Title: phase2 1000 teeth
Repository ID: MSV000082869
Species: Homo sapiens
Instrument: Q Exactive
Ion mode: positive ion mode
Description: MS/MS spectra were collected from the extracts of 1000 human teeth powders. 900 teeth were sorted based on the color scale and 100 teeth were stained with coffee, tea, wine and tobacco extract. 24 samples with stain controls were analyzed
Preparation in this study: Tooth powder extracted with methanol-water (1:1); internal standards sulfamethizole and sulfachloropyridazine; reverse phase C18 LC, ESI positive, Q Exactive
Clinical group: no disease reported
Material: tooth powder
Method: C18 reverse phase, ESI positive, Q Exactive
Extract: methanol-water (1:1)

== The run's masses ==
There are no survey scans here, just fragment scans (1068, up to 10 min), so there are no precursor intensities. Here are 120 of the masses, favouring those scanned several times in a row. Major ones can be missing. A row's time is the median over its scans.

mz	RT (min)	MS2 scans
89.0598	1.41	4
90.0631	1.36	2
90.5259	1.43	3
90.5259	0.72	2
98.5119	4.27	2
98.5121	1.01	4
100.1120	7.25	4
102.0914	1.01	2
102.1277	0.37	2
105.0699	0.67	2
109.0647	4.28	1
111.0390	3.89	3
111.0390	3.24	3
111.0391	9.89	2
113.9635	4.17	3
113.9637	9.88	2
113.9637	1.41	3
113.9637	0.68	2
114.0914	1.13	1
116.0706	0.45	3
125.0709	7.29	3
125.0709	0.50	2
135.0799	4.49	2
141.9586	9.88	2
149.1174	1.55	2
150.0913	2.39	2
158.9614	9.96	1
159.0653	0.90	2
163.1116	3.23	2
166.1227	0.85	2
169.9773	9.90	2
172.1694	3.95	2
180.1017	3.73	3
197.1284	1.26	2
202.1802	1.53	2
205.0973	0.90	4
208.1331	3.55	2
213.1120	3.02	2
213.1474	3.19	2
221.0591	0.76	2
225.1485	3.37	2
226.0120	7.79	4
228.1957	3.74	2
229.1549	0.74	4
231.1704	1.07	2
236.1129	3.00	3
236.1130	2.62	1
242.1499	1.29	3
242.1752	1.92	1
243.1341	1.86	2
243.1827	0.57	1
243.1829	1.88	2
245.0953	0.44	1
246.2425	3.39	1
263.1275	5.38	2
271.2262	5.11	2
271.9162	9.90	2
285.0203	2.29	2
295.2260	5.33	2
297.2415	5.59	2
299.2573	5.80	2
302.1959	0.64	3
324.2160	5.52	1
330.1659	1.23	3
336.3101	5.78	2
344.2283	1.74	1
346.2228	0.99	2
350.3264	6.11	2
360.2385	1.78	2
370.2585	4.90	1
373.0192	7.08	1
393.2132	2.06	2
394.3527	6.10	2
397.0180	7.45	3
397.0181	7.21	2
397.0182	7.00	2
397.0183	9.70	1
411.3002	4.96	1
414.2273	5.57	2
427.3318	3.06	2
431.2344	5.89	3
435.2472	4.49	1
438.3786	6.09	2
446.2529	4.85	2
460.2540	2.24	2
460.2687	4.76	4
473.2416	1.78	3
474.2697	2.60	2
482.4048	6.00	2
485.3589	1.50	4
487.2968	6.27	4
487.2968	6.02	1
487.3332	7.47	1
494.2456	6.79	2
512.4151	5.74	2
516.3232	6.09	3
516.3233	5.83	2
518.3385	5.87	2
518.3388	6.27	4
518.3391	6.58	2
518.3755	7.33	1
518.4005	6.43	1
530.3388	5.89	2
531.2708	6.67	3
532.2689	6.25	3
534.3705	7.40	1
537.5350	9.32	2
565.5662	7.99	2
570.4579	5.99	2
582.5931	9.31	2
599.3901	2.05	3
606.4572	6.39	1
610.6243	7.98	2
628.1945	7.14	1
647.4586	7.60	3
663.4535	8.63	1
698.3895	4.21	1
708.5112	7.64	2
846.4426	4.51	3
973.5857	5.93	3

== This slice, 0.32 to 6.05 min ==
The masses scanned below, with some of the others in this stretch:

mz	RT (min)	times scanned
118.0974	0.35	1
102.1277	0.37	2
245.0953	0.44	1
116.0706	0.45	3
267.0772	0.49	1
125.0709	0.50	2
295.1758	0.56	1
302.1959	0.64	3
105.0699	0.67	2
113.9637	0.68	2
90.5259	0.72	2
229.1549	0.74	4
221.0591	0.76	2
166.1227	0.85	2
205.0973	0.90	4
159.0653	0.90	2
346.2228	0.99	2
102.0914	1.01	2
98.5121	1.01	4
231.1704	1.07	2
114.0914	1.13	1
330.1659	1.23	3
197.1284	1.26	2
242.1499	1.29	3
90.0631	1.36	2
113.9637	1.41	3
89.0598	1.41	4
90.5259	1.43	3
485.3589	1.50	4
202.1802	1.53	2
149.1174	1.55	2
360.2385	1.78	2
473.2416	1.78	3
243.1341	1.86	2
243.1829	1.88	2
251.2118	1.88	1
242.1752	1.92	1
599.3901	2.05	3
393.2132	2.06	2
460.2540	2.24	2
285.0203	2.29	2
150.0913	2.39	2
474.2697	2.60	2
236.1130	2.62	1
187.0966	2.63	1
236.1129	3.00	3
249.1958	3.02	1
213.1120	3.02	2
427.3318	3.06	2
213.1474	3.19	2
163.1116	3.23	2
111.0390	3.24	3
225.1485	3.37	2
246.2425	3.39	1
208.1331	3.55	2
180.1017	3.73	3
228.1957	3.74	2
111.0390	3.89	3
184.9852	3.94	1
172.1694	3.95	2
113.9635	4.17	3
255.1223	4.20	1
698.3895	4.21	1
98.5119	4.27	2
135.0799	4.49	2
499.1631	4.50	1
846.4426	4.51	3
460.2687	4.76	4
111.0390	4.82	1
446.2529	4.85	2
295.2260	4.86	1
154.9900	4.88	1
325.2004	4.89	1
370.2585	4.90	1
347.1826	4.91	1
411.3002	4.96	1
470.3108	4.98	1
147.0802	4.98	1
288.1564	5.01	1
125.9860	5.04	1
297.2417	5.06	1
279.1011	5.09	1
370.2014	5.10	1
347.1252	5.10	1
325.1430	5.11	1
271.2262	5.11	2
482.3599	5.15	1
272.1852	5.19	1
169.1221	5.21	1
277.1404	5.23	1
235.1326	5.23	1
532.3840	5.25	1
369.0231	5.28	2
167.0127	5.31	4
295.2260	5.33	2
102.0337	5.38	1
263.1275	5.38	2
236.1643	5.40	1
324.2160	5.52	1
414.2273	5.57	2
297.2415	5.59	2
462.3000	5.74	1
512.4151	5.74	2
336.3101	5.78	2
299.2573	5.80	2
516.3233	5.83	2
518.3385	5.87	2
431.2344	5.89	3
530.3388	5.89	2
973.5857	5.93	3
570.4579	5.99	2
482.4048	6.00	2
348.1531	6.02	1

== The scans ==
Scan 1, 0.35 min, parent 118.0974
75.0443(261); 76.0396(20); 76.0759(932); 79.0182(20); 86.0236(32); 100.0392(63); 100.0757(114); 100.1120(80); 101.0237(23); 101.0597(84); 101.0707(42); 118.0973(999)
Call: C4H12N3O+; most likely C4H11N3O as [M+H]+. No structure assigned. Confidence 0.94. Class: Organonitrogen compounds.
Peaks:
- 118.0973 = precursor
- 101.0707 = C4H9N2O+ loss of NH3
- 76.0759 = C3H10NO+ loss of CH2N2
Ranked candidates for C4H11N3O [M+H]+:
- 2-(3-hydroxypropyl)guanidine, N=C(N)NCCCO: 0.19
- 1-(2-hydroxyethyl)-1-methylguanidine, CN(CCO)C(=N)N: 0.15
- not listed: 0.66

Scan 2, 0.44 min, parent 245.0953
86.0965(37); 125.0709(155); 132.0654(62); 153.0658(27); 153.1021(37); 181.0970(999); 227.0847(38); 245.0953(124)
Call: [M+H]+ of C10H16N2O3S; a weak lead is Cyclo(L-Pro-OMet), C[S+]([O-])CCC1NC(=O)C2CCCN2C1=O or something close to it. Confidence 0.61.
Peaks:
- 245.0953 = precursor
- 181.0970 = C9H13N2O2+ loss of CH4OS
- 132.0654 = C5H10NO3+ loss of C5H7NS
- 125.0709 = C6H9N2O+ loss of C4H8O2S

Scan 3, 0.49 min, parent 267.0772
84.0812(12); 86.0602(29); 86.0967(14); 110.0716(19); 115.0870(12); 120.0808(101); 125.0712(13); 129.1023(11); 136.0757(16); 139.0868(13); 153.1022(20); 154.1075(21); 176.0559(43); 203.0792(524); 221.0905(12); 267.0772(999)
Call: Comes out with scan 2, and the two masses fit one molecule, C10H16N2O3S, as [M+H]+ there and [M+Na]+ here. So this ion is probably C10H16N2NaO3S+.
Peaks:
- 267.0772 = precursor
- 203.0792 = C9H12N2NaO2+ loss of CH4OS
- 120.0808 = C8H10N+ loss of C2H6NNaO3S
- 86.0602 = C4H8NO+ loss of C6H8NNaO2S

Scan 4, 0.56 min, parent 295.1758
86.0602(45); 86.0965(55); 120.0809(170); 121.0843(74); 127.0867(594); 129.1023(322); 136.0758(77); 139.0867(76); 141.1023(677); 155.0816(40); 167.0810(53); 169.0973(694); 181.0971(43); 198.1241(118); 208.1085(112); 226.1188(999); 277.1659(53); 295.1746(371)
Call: Ion C14H23N4O3+; neutral C14H22N4O3, RDBE 6; structure open.
Peaks:
- 295.1746 = precursor
- 277.1659 = C14H21N4O2+ loss of H2O
- 226.1188 = C10H16N3O3+ loss of C4H7N
- 208.1085 = C10H14N3O2+ loss of C4H9NO
- 198.1241 = C9H16N3O2+ loss of C5H7NO
- 181.0971 = C9H13N2O2+ loss of C5H10N2O
- 169.0973 = C8H13N2O2+ loss of C6H10N2O
- 167.0810 = C8H11N2O2+ loss of C6H12N2O
- 141.1023 = C7H13N2O+ loss of C7H10N2O2
- 139.0867 = C7H11N2O+ loss of C7H12N2O2
- 136.0758 = C8H10NO+ loss of C6H13N3O2
- 129.1023 = C6H13N2O+ loss of C8H10N2O2
- 127.0867 = C6H11N2O+ loss of C8H12N2O2
- 120.0809 = C8H10N+ loss of C6H13N3O3
- 86.0965 = C5H12N+
- 86.0602 = C4H8NO+

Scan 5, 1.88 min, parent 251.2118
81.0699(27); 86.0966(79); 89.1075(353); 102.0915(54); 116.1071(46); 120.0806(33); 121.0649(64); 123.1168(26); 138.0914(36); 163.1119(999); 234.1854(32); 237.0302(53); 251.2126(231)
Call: C15H27N2O+; most likely C15H26N2O as [M+H]+. No structure assigned. Confidence 0.90.
Peaks:
- 251.2126 = precursor
- 163.1119 = C11H15O+ loss of C4H12N2
- 121.0649 = C8H9O+ loss of C7H18N2
- 116.1071 = C6H14NO+ loss of C9H13N
- 102.0915 = C5H12NO+ loss of C10H15N
- 89.1075 = C4H13N2+ loss of C11H14O
- 86.0966 = C5H12N+ loss of C10H15NO

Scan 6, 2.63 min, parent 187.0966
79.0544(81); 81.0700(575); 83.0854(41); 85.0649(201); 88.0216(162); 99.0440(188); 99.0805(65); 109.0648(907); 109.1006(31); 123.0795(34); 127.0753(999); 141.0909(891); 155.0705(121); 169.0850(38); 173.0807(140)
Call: C9H15O4+; most likely C9H14O4 as [M+H]+. No structure assigned. Confidence 0.89.
Peaks:
- 173.0807 = C8H13O4+ loss of CH2
- 155.0705 = C8H11O3+ loss of CH4O
- 141.0909 = C8H13O2+ loss of CH2O2
- 127.0753 = C7H11O2+ loss of C2H4O2
- 109.0648 = C7H9O+ loss of C2H6O3
- 99.0805 = C6H11O+ loss of C3H4O3
- 99.0440 = C5H7O2+ loss of C4H8O2
- 85.0649 = C5H9O+ loss of C4H6O3
- 83.0854 = C6H11+ loss of C3H4O4
- 81.0700 = C6H9+ loss of C3H6O4
- 79.0544 = C6H7+ loss of C3H8O4

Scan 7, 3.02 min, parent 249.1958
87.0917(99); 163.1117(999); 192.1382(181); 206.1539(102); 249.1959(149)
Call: Ion formula C15H25N2O+; adduct and structure open. Confidence 0.97.
Peaks:
- 249.1959 = precursor
- 206.1539 = C13H20NO+ loss of C2H5N
- 192.1382 = C12H18NO+ loss of C3H7N
- 163.1117 = C11H15O+ loss of C4H10N2
- 87.0917 = C4H11N2+ loss of C11H14O

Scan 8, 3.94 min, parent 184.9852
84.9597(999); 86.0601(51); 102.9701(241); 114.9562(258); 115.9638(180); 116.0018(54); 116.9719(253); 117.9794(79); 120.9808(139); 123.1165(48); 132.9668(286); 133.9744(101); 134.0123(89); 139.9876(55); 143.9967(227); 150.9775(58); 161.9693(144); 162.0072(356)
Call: Likely inorganic or metal-containing ion. Confidence 0.80.

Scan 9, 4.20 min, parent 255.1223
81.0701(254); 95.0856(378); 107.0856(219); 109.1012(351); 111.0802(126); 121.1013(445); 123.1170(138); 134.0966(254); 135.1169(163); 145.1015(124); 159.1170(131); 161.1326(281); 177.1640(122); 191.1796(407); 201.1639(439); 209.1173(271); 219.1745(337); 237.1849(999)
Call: Tentative composition C13H19O5+. Confidence 0.65.
Peaks:
- 209.1173 = C12H17O3+ loss of CH2O2
- 159.1170 = C12H15+ loss of CH4O5
- 145.1015 = C11H13+ loss of C2H6O5
- 135.1169 = C10H15+ loss of C3H4O5
- 123.1170 = C9H15+ loss of C4H4O5
- 121.1013 = C9H13+ loss of C4H6O5
- 111.0802 = C7H11O+ loss of C6H8O4
- 109.1012 = C8H13+ loss of C5H6O5
- 107.0856 = C8H11+ loss of C5H8O5
- 95.0856 = C7H11+ loss of C6H8O5
- 81.0701 = C6H9+ loss of C7H10O5

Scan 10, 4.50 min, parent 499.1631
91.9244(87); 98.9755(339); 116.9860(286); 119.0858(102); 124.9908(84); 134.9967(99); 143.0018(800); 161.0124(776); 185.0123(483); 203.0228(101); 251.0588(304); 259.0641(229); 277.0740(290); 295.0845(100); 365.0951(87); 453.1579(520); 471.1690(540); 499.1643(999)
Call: Losses from the precursor: CO to 471.1690, CH2O2 to 453.1579. Low-mass fragments fit 119.0858 C9H11+. Ranked ion formulas (unconfirmed): C23H33O8P2+ 0.32.

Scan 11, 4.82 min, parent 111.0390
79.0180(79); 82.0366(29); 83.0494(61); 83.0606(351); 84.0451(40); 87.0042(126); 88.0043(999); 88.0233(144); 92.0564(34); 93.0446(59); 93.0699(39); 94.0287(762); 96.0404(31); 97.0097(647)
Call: Unknown.

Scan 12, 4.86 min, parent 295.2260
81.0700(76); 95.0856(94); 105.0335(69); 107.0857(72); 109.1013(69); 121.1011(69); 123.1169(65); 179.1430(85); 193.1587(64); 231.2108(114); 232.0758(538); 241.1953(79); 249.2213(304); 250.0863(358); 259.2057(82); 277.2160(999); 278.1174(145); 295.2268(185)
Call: Tentative composition C18H31O3+. Confidence 0.77.
Peaks:
- 295.2268 = precursor
- 277.2160 = C18H29O2+ loss of H2O
- 259.2057 = C18H27O+ loss of 2 H2O
- 249.2213 = C17H29O+ loss of CH2O2
- 241.1953 = C18H25+ loss of 3 H2O
- 231.2108 = C17H27+ loss of CH2O2 + H2O
- 193.1587 = C13H21O+ loss of C5H10O2
- 179.1430 = C12H19O+ loss of C6H12O2
- 123.1169 = C9H15+ loss of C9H16O3
- 121.1011 = C9H13+ loss of C9H18O3
- 109.1013 = C8H13+ loss of C10H18O3
- 107.0857 = C8H11+ loss of C10H20O3
- 105.0335 = C7H5O+
- 95.0856 = C7H11+
- 81.0700 = C6H9+

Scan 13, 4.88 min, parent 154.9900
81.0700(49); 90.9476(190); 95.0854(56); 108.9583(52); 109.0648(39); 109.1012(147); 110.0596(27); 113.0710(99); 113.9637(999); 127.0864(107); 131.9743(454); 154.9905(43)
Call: Likely inorganic or metal-containing ion. Confidence 0.80.

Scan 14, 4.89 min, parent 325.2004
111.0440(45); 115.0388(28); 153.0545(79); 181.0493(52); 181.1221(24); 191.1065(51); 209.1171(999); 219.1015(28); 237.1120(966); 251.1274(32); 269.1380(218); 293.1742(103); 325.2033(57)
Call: C18H29O5+; most likely C18H28O5 as [M+H]+. No structure assigned. Confidence 0.84.
Peaks:
- 325.2033 = precursor
- 293.1742 = C17H25O4+ loss of CH4O
- 269.1380 = C14H21O5+ loss of C4H8
- 237.1120 = C13H17O4+ loss of C5H12O
- 209.1171 = C12H17O3+ loss of C6H12O2
- 191.1065 = C12H15O2+ loss of C6H14O3
- 181.0493 = C9H9O4+ loss of C9H20O
- 153.0545 = C8H9O3+ loss of C10H20O2
- 111.0440 = C6H7O2+

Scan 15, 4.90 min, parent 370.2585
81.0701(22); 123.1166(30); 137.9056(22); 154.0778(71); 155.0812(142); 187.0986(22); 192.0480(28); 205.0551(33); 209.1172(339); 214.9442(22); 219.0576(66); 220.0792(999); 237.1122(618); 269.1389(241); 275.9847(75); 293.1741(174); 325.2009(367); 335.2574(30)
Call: Ion formula C20H36NO5+; adduct and structure open. A better scan would help confirm this.

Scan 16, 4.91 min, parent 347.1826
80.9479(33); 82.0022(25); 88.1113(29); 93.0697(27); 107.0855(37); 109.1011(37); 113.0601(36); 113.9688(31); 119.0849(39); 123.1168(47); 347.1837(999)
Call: Elutes with scan 14, and the two masses fit one molecule, C18H28O5, as [M+H]+ there and [M+Na]+ here. That would make the ion C18H28NaO5+.
Peaks:
- 347.1837 = precursor
- 123.1168 = C9H15+
- 119.0849 = C9H11+
- 113.0601 = C6H9O2+
- 109.1011 = C8H13+
- 107.0855 = C8H11+
- 93.0697 = C7H9+
Ranked candidates for C18H28O5 [M+Na]+:
- tert-butyl 2-[2-(2-phenylmethoxyethoxy)ethoxy]propanoate, CC(OCCOCCOCc1ccccc1)C(=O)OC(C)(C)C: 0.11
- tert-butyl 2-[2-(3-phenylmethoxypropoxy)ethoxy]acetate, CC(C)(C)OC(=O)COCCOCCCOCc1ccccc1: 0.03
- tert-butyl 2-[3-(2-phenylmethoxyethoxy)propoxy]acetate, CC(C)(C)OC(=O)COCCCOCCOCc1ccccc1: 0.03
- not listed: 0.83

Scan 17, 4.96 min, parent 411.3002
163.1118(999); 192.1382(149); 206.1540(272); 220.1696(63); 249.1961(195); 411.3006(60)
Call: [M+H]+ of C26H38N2O2; a weak lead is Cc1cc(CN2CCCN(Cc3cc(C)cc(C(C)C)c3O)C2)c(O)c(C(C)C)c1 or something close to it. Confidence 0.51.
Peaks:
- 411.3006 = precursor
- 249.1961 = C15H25N2O+ loss of C11H14O
- 220.1696 = C14H22NO+ loss of C12H17NO
- 206.1540 = C13H20NO+
- 192.1382 = C12H18NO+
- 163.1118 = C11H15O+
Ranked candidates for C26H38N2O2 [M+H]+:
- Cc1cc(CN2CCCN(Cc3cc(C)cc(C(C)C)c3O)C2)c(O)c(C(C)C)c1: 0.34
- CC(C)(C)c1ccc(O)c(CN2CCCN(Cc3cc(C(C)(C)C)ccc3O)C2)c1: 0.17
- Cc1c(C)c(CN2CCCN(Cc3c(C)c(C)c(O)c(C)c3C)C2)c(C)c(C)c1O: 0.07
- Cc1cc(CN2CCCN(Cc3cc(C)c(O)c(C(C)C)c3)C2)cc(C(C)C)c1O: 0.05
- not listed: 0.37

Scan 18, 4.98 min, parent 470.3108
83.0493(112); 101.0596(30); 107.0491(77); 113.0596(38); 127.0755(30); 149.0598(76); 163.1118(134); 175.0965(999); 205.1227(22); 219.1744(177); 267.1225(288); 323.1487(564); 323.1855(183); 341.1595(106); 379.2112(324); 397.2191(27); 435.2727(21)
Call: C25H44NO7+; most likely C25H40O7 as [M+NH4]+. No structure assigned. Confidence 0.84.
Peaks:
- 341.1595 = C17H25O7+ loss of C8H19N
- 323.1855 = C18H27O5+ loss of C7H17NO2
- 267.1225 = C14H19O5+
- 219.1744 = C15H23O+
- 175.0965 = C8H15O4+
- 163.1118 = C11H15O+
- 149.0598 = C9H9O2+
- 107.0491 = C7H7O+
- 83.0493 = C5H7O+
Ranked candidates for C25H40O7 [M+NH4]+:
- CCC(=O)OCC(CO)(CO)COC(=O)CCc1cc(C(C)(C)C)c(O)c(C(C)(C)C)c1 (in silico): 0.20
- not listed: 0.80

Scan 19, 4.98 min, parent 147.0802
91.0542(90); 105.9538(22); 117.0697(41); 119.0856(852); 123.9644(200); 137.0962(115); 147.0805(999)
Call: Ion formula C10H11O+; adduct and structure open. Confidence 1.00. Class: Benzene and substituted derivatives.
Peaks:
- 147.0805 = precursor
- 119.0856 = C9H11+ loss of CO
- 117.0697 = C9H9+ loss of CH2O
- 91.0542 = C7H7+ loss of C3H4O

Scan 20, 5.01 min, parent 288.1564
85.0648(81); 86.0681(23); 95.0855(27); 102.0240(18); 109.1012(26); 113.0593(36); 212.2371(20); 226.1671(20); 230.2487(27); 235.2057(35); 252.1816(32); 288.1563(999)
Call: Tentative composition C15H23NNaO3+. A better scan would help confirm this.

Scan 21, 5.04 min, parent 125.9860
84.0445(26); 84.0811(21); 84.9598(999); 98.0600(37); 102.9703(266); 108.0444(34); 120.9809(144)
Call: Probably not a sample metabolite as such: calcium adduct ion, CaC3H4NO2+. Confidence 0.65.

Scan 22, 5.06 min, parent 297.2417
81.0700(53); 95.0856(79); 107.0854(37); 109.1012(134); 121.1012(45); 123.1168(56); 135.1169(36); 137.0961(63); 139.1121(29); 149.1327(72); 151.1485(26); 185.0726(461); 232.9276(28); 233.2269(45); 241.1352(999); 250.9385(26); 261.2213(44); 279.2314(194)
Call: C18H33O3+; most likely C18H32O3 as [M+H]+. No structure assigned. Much of the strong signal is not assigned to this ion.

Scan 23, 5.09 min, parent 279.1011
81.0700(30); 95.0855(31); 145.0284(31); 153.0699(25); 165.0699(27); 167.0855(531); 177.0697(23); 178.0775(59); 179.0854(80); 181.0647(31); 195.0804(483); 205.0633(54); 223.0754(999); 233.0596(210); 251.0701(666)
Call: C18H15O3+; most likely C18H14O3 as [M+H]+. No structure assigned. Confidence 0.95.
Peaks:
- 251.0701 = C16H11O3+ loss of C2H4
- 233.0596 = C16H9O2+ loss of C2H6O
- 223.0754 = C15H11O2+ loss of C3H4O
- 195.0804 = C14H11O+ loss of C4H4O2
- 179.0854 = C14H11+ loss of C4H4O3
- 167.0855 = C13H11+ loss of C5H4O3
Ranked candidates for C18H14O3 [M+H]+:
- 2-ethoxy-3-phenylnaphthalene-1,4-dione, CCOC1=C(c2ccccc2)C(=O)c2ccccc2C1=O: 0.34
- 2-ethoxy-6-phenylnaphthalene-1,4-dione, CCOC1=CC(=O)c2cc(-c3ccccc3)ccc2C1=O: 0.12
- 2-(4-ethoxyphenyl)naphthalene-1,4-dione, CCOc1ccc(C2=CC(=O)c3ccccc3C2=O)cc1: 0.05
- 2-ethoxy-5-phenylnaphthalene-1,4-dione, CCOC1=CC(=O)c2c(cccc2-c2ccccc2)C1=O: 0.03
- not listed: 0.46

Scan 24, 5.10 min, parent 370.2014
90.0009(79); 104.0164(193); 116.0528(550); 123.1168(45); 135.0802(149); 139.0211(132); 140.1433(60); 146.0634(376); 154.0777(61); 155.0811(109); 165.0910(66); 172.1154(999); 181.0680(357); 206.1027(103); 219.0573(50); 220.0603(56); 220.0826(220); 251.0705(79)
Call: Tentative composition C22H28NO4+. A better scan would help confirm this.

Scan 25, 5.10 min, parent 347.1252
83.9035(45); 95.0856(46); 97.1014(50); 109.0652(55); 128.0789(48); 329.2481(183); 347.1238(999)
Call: Ion formula C20H20NaO4+; adduct and structure open. This ion alone may not settle the call.

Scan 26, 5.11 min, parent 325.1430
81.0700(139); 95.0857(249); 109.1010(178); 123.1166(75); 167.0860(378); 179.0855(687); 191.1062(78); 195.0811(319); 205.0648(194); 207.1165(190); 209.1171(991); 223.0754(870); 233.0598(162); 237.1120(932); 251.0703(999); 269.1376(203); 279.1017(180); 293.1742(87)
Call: C20H21O4+; most likely C20H20O4 as [M+H]+. No structure assigned. Confidence 0.80.
Peaks:
- 279.1017 = C18H15O3+ loss of C2H6O
- 251.0703 = C16H11O3+ loss of C4H10O
- 237.1120 = C13H17O4+ loss of C7H4
- 223.0754 = C15H11O2+ loss of C5H10O2
- 209.1171 = C12H17O3+ loss of C8H4O
- 207.1165 = C16H15+ loss of C4H6O4
- 205.0648 = C15H9O+ loss of C5H12O3
- 195.0811 = C14H11O+ loss of C6H10O3
- 191.1062 = C12H15O2+ loss of C8H6O2
- 179.0855 = C14H11+ loss of C6H10O4
- 167.0860 = C13H11+ loss of C7H10O4
- 123.1166 = C9H15+
- 109.1010 = C8H13+
- 95.0857 = C7H11+
- 81.0700 = C6H9+

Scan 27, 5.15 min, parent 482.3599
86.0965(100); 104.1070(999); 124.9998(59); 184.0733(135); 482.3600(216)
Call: Probably LPC O-16:0, C24H52NO6P, as [M+H]+. Confidence 0.84.
Peaks:
- 482.3600 = precursor
- 184.0733 = C5H15NO4P+
- 124.9998 = C2H6O4P+
- 104.1070 = C5H14NO+
- 86.0965 = C5H12N+

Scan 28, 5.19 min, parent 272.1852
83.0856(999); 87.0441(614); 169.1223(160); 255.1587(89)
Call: [M+NH4]+ of C14H22O4; best candidate, uncertain: 6-(2-methylprop-2-enoyloxy)hexyl 2-methylprop-2-enoate, C=C(C)C(=O)OCCCCCCOC(=O)C(=C)C. Confidence 0.66.
Peaks:
- 255.1587 = C14H23O4+ loss of NH3
- 169.1223 = C10H17O2+ loss of C4H9NO2
- 87.0441 = C4H7O2+ loss of C10H19NO2
- 83.0856 = C6H11+ loss of C8H15NO4
Ranked candidates for C14H22O4 [M+NH4]+:
- 6-(2-methylprop-2-enoyloxy)hexyl 2-methylprop-2-enoate, C=C(C)C(=O)OCCCCCCOC(=O)C(=C)C: 0.66
- 6-but-2-enoyloxyhexyl but-2-enoate, CC=CC(=O)OCCCCCCOC(=O)C=CC: 0.05
- not listed: 0.29

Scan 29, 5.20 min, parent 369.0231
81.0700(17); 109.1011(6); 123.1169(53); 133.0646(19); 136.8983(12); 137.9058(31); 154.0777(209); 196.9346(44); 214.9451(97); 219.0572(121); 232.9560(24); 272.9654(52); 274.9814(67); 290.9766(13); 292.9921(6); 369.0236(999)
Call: Likely inorganic or metal-containing ion. A better scan would help confirm this. Confidence 0.78.

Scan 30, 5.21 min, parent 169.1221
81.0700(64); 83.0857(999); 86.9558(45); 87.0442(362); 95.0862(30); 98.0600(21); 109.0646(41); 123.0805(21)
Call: C10H17O2+; most likely C10H16O2 as [M+H]+. No structure assigned. Confidence 0.96.
Peaks:
- 109.0646 = C7H9O+ loss of C3H8O
- 87.0442 = C4H7O2+ loss of C6H10
- 83.0857 = C6H11+ loss of C4H6O2
- 81.0700 = C6H9+ loss of C4H8O2
Ranked candidates for C10H16O2 [M+H]+:
- 3-Hexenyl crotonate, CC=CC(=O)OCCC=CCC: 0.33
- not listed: 0.67

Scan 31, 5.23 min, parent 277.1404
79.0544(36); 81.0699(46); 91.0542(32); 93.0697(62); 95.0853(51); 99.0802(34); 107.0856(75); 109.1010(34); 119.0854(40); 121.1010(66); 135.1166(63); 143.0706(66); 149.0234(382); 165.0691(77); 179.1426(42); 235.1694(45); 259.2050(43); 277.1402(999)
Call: Elutes with scan 28, and the two masses fit one molecule, C14H22O4, as [M+NH4]+ there and [M+Na]+ here. The ion is then C14H22NaO4+.

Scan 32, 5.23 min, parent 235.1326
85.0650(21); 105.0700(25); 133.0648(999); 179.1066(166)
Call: Ion formula C14H19O3+; adduct and structure open. Confidence 1.00.
Peaks:
- 179.1066 = C11H15O2+ loss of C3H4O
- 133.0648 = C9H9O+ loss of C5H10O2

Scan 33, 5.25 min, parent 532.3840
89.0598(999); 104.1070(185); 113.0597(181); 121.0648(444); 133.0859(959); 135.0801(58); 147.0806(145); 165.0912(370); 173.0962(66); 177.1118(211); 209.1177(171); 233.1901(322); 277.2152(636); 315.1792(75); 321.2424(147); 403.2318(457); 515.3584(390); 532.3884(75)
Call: Likely CC(C)(C)CC(C)(C)c1ccc(OCCOCCOCCOCCOCCOCCOCCO)cc1 (C28H50O8, [M+NH4]+). Confidence 0.77. Class: Benzene and substituted derivatives.
Peaks:
- 532.3884 = precursor
- 515.3584 = C28H51O8+ loss of NH3
- 403.2318 = C20H35O8+ from *c1ccc(OCCOCCOCCOCCOCCOCCOCCO)cc1
- 315.1792 = C16H27O6+
- 277.2152 = C18H29O2+ from *CCOCCOc1ccc(C(C)(C)CC(C)(C)C)cc1
- 233.1901 = C16H25O+ from *CCOc1ccc(C(C)(C)CC(C)(C)C)cc1
- 209.1177 = C12H17O3+
- 173.0962 = C12H13O+
- 165.0912 = C10H13O2+
- 147.0806 = C10H11O+
- 135.0801 = C9H11O+
- 121.0648 = C8H9O+
- 113.0597 = C6H9O2+
Ranked candidates for C28H50O8 [M+NH4]+:
- CC(C)(C)CC(C)(C)c1ccc(OCCOCCOCCOCCOCCOCCOCCO)cc1: 0.77
- not listed: 0.23

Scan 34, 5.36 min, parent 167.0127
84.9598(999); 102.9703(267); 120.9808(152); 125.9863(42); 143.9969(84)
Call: Likely inorganic or metal-containing ion. Confidence 0.80.

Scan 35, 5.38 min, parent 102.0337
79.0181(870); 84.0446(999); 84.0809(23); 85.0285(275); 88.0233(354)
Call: Unknown.

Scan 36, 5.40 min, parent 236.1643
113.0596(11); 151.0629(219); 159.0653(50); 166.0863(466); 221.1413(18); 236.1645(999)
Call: [M+H]+ of C14H21NO2; best candidate, uncertain: Padimate A, CCCCCOC(=O)c1ccc(N(C)C)cc1. Confidence 0.63. Class: Benzene and substituted derivatives.
Peaks:
- 236.1645 = precursor
- 166.0863 = C9H12NO2+ loss of C5H10
- 151.0629 = C8H9NO2+•
Ranked candidates for C14H21NO2 [M+H]+:
- Padimate A, CCCCCOC(=O)c1ccc(N(C)C)cc1: 0.78
- 3-methylbutyl 3-(dimethylamino)benzoate, CC(C)CCOC(=O)c1cccc(N(C)C)c1: 0.04
- not listed: 0.18

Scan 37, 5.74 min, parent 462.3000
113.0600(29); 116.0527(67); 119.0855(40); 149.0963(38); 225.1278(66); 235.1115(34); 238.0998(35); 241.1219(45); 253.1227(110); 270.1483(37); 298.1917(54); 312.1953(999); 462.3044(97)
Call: Ranked ion formulas (unconfirmed): C30H40NO3+ 0.79. If right, neutral C30H39NO3, [M+H]+. If C30H40NO3+: assigned ions: 312.1953 C20H26NO2+, 253.1227 C17H17O2+, 241.1219 C16H17O2+, 225.1278 C16H17O+, 119.0855 C9H11+.

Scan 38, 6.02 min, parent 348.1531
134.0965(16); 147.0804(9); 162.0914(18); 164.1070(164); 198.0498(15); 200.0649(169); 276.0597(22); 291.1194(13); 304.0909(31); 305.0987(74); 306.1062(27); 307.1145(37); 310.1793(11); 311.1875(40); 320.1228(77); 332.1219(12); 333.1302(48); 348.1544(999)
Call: Probably not a sample metabolite as such: calcium adduct ion, CaC17H28N2OS+. Confidence 0.51.

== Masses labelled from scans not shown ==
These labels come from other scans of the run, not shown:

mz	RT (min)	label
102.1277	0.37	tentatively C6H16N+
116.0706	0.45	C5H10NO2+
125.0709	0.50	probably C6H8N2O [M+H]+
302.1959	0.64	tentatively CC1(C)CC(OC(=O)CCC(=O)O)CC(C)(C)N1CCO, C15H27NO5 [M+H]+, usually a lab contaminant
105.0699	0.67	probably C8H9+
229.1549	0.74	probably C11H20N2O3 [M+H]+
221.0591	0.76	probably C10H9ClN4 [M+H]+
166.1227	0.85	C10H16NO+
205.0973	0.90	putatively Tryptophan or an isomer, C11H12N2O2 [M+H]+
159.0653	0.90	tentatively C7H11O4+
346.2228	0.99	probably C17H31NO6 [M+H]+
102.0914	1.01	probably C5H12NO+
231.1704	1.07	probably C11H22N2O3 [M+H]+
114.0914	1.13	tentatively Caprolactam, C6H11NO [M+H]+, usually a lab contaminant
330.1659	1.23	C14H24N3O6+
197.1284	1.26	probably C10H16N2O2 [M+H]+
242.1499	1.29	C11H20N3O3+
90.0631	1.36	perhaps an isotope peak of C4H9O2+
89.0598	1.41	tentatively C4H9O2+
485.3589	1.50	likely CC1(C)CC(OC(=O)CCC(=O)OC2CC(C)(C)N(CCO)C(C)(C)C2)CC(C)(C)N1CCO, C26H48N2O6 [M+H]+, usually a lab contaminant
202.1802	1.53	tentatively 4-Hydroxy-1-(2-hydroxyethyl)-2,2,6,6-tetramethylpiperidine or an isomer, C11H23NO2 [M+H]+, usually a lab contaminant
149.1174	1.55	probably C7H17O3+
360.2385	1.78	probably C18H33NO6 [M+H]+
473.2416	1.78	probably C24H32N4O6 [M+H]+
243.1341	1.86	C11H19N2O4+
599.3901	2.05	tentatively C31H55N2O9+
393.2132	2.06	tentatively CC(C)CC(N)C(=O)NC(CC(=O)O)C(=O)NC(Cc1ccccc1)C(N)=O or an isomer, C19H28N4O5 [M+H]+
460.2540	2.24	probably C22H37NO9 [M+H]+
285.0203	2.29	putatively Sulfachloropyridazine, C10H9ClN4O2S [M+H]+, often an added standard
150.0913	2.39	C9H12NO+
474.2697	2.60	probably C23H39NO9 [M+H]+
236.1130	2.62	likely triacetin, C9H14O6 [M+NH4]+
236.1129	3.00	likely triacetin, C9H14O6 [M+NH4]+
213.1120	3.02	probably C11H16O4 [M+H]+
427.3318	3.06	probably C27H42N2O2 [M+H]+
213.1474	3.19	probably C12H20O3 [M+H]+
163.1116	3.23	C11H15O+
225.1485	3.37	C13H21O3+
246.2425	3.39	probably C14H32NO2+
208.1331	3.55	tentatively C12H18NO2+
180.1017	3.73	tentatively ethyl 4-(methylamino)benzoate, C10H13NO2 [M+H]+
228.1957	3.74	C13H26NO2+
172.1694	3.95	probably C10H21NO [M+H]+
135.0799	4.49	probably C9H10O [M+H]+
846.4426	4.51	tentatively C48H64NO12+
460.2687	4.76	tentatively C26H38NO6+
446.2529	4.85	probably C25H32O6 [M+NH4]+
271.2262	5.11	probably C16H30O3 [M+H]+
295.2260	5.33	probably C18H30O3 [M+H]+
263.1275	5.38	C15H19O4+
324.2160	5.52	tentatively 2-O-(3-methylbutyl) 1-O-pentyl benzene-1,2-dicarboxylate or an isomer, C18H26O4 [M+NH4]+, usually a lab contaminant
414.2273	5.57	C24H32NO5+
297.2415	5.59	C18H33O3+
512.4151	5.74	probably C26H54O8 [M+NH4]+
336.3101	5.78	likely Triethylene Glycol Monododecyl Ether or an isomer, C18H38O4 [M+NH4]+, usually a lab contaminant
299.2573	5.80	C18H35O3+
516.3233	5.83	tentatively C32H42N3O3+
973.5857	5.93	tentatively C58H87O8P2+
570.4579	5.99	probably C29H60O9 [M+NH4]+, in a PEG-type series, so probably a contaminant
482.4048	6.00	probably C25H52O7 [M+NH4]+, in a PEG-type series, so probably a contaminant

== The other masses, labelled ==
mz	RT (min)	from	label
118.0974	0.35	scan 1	probably C4H11N3O [M+H]+
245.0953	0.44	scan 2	tentatively Cyclo(L-Pro-OMet) or an isomer, C10H16N2O3S [M+H]+
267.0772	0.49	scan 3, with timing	probably [M+Na]+ of the molecule that gives 245.0953 (tentatively Cyclo(L-Pro-OMet) or an isomer)
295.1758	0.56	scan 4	C14H23N4O3+
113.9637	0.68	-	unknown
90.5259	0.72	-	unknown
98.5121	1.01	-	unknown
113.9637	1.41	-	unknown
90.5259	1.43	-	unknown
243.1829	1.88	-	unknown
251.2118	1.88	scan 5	probably C15H26N2O [M+H]+
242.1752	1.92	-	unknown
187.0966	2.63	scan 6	probably C9H14O4 [M+H]+
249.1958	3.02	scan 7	C15H25N2O+
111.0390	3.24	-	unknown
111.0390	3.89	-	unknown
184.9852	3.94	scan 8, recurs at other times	probably an inorganic or metal-containing ion (perhaps background, or a peak's tail)
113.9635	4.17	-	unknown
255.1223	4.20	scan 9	tentatively C13H19O5+
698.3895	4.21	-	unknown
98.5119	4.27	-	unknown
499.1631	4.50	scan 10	unknown
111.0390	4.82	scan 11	unknown
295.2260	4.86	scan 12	tentatively C18H31O3+
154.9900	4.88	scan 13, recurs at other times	probably an inorganic or metal-containing ion (perhaps background, or a peak's tail)
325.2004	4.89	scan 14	probably C18H28O5 [M+H]+
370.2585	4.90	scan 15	probably C20H36NO5+
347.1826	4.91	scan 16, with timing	probably [M+Na]+ of the molecule that gives 325.2004 (C18H28O5)
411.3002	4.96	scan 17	tentatively Cc1cc(CN2CCCN(Cc3cc(C)cc(C(C)C)c3O)C2)c(O)c(C(C)C)c1 or an isomer, C26H38N2O2 [M+H]+
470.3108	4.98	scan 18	probably C25H40O7 [M+NH4]+
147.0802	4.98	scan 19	C10H11O+
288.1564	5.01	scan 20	tentatively C15H23NNaO3+
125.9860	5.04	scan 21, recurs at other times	probably a calcium adduct ion (perhaps background, or a peak's tail)
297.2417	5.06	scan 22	probably C18H32O3 [M+H]+ (the spectrum may be mixed)
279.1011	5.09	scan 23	probably C18H14O3 [M+H]+
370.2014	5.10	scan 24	tentatively C22H28NO4+
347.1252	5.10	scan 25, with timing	probably [M+Na]+ of the molecule that gives 325.1430 (C20H20O4)
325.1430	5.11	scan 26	probably C20H20O4 [M+H]+
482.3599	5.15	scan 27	likely LPC O-16:0, C24H52NO6P [M+H]+
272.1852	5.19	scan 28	tentatively 6-(2-methylprop-2-enoyloxy)hexyl 2-methylprop-2-enoate, C14H22O4 [M+NH4]+
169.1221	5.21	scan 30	probably C10H16O2 [M+H]+
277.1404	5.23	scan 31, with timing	probably [M+Na]+ of the molecule that gives 272.1852 (C14H22O4)
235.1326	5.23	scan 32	C14H19O3+
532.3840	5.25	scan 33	likely CC(C)(C)CC(C)(C)c1ccc(OCCOCCOCCOCCOCCOCCOCCO)cc1, C28H50O8 [M+NH4]+, usually a lab contaminant
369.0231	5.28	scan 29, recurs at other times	probably an inorganic or metal-containing ion (perhaps background, or a peak's tail)
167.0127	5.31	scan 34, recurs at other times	probably an inorganic or metal-containing ion (perhaps background, or a peak's tail)
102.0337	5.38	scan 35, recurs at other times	unknown (perhaps background, or a peak's tail)
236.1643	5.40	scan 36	tentatively Padimate A, C14H21NO2 [M+H]+
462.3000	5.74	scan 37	unknown
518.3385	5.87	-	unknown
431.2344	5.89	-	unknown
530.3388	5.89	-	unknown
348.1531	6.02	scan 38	probably a calcium adduct ion

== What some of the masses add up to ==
- At 0.44 min, 2 masses probably come from one molecule, tentatively Cyclo(L-Pro-OMet) or an isomer (C10H16N2O3S): 245.0953 [M+H]+ and 267.0772 [M+Na]+.
- At 4.89 min, 2 masses probably come from one molecule, C18H28O5: 325.2004 [M+H]+ and 347.1826 [M+Na]+.
- At 5.11 min, 2 masses probably come from one molecule, C20H20O4: 325.1430 [M+H]+ and 347.1252 [M+Na]+.
- At 5.19 min, 2 masses probably come from one molecule, tentatively 6-(2-methylprop-2-enoyloxy)hexyl 2-methylprop-2-enoate (C14H22O4): 272.1852 [M+NH4]+ and 277.1404 [M+Na]+.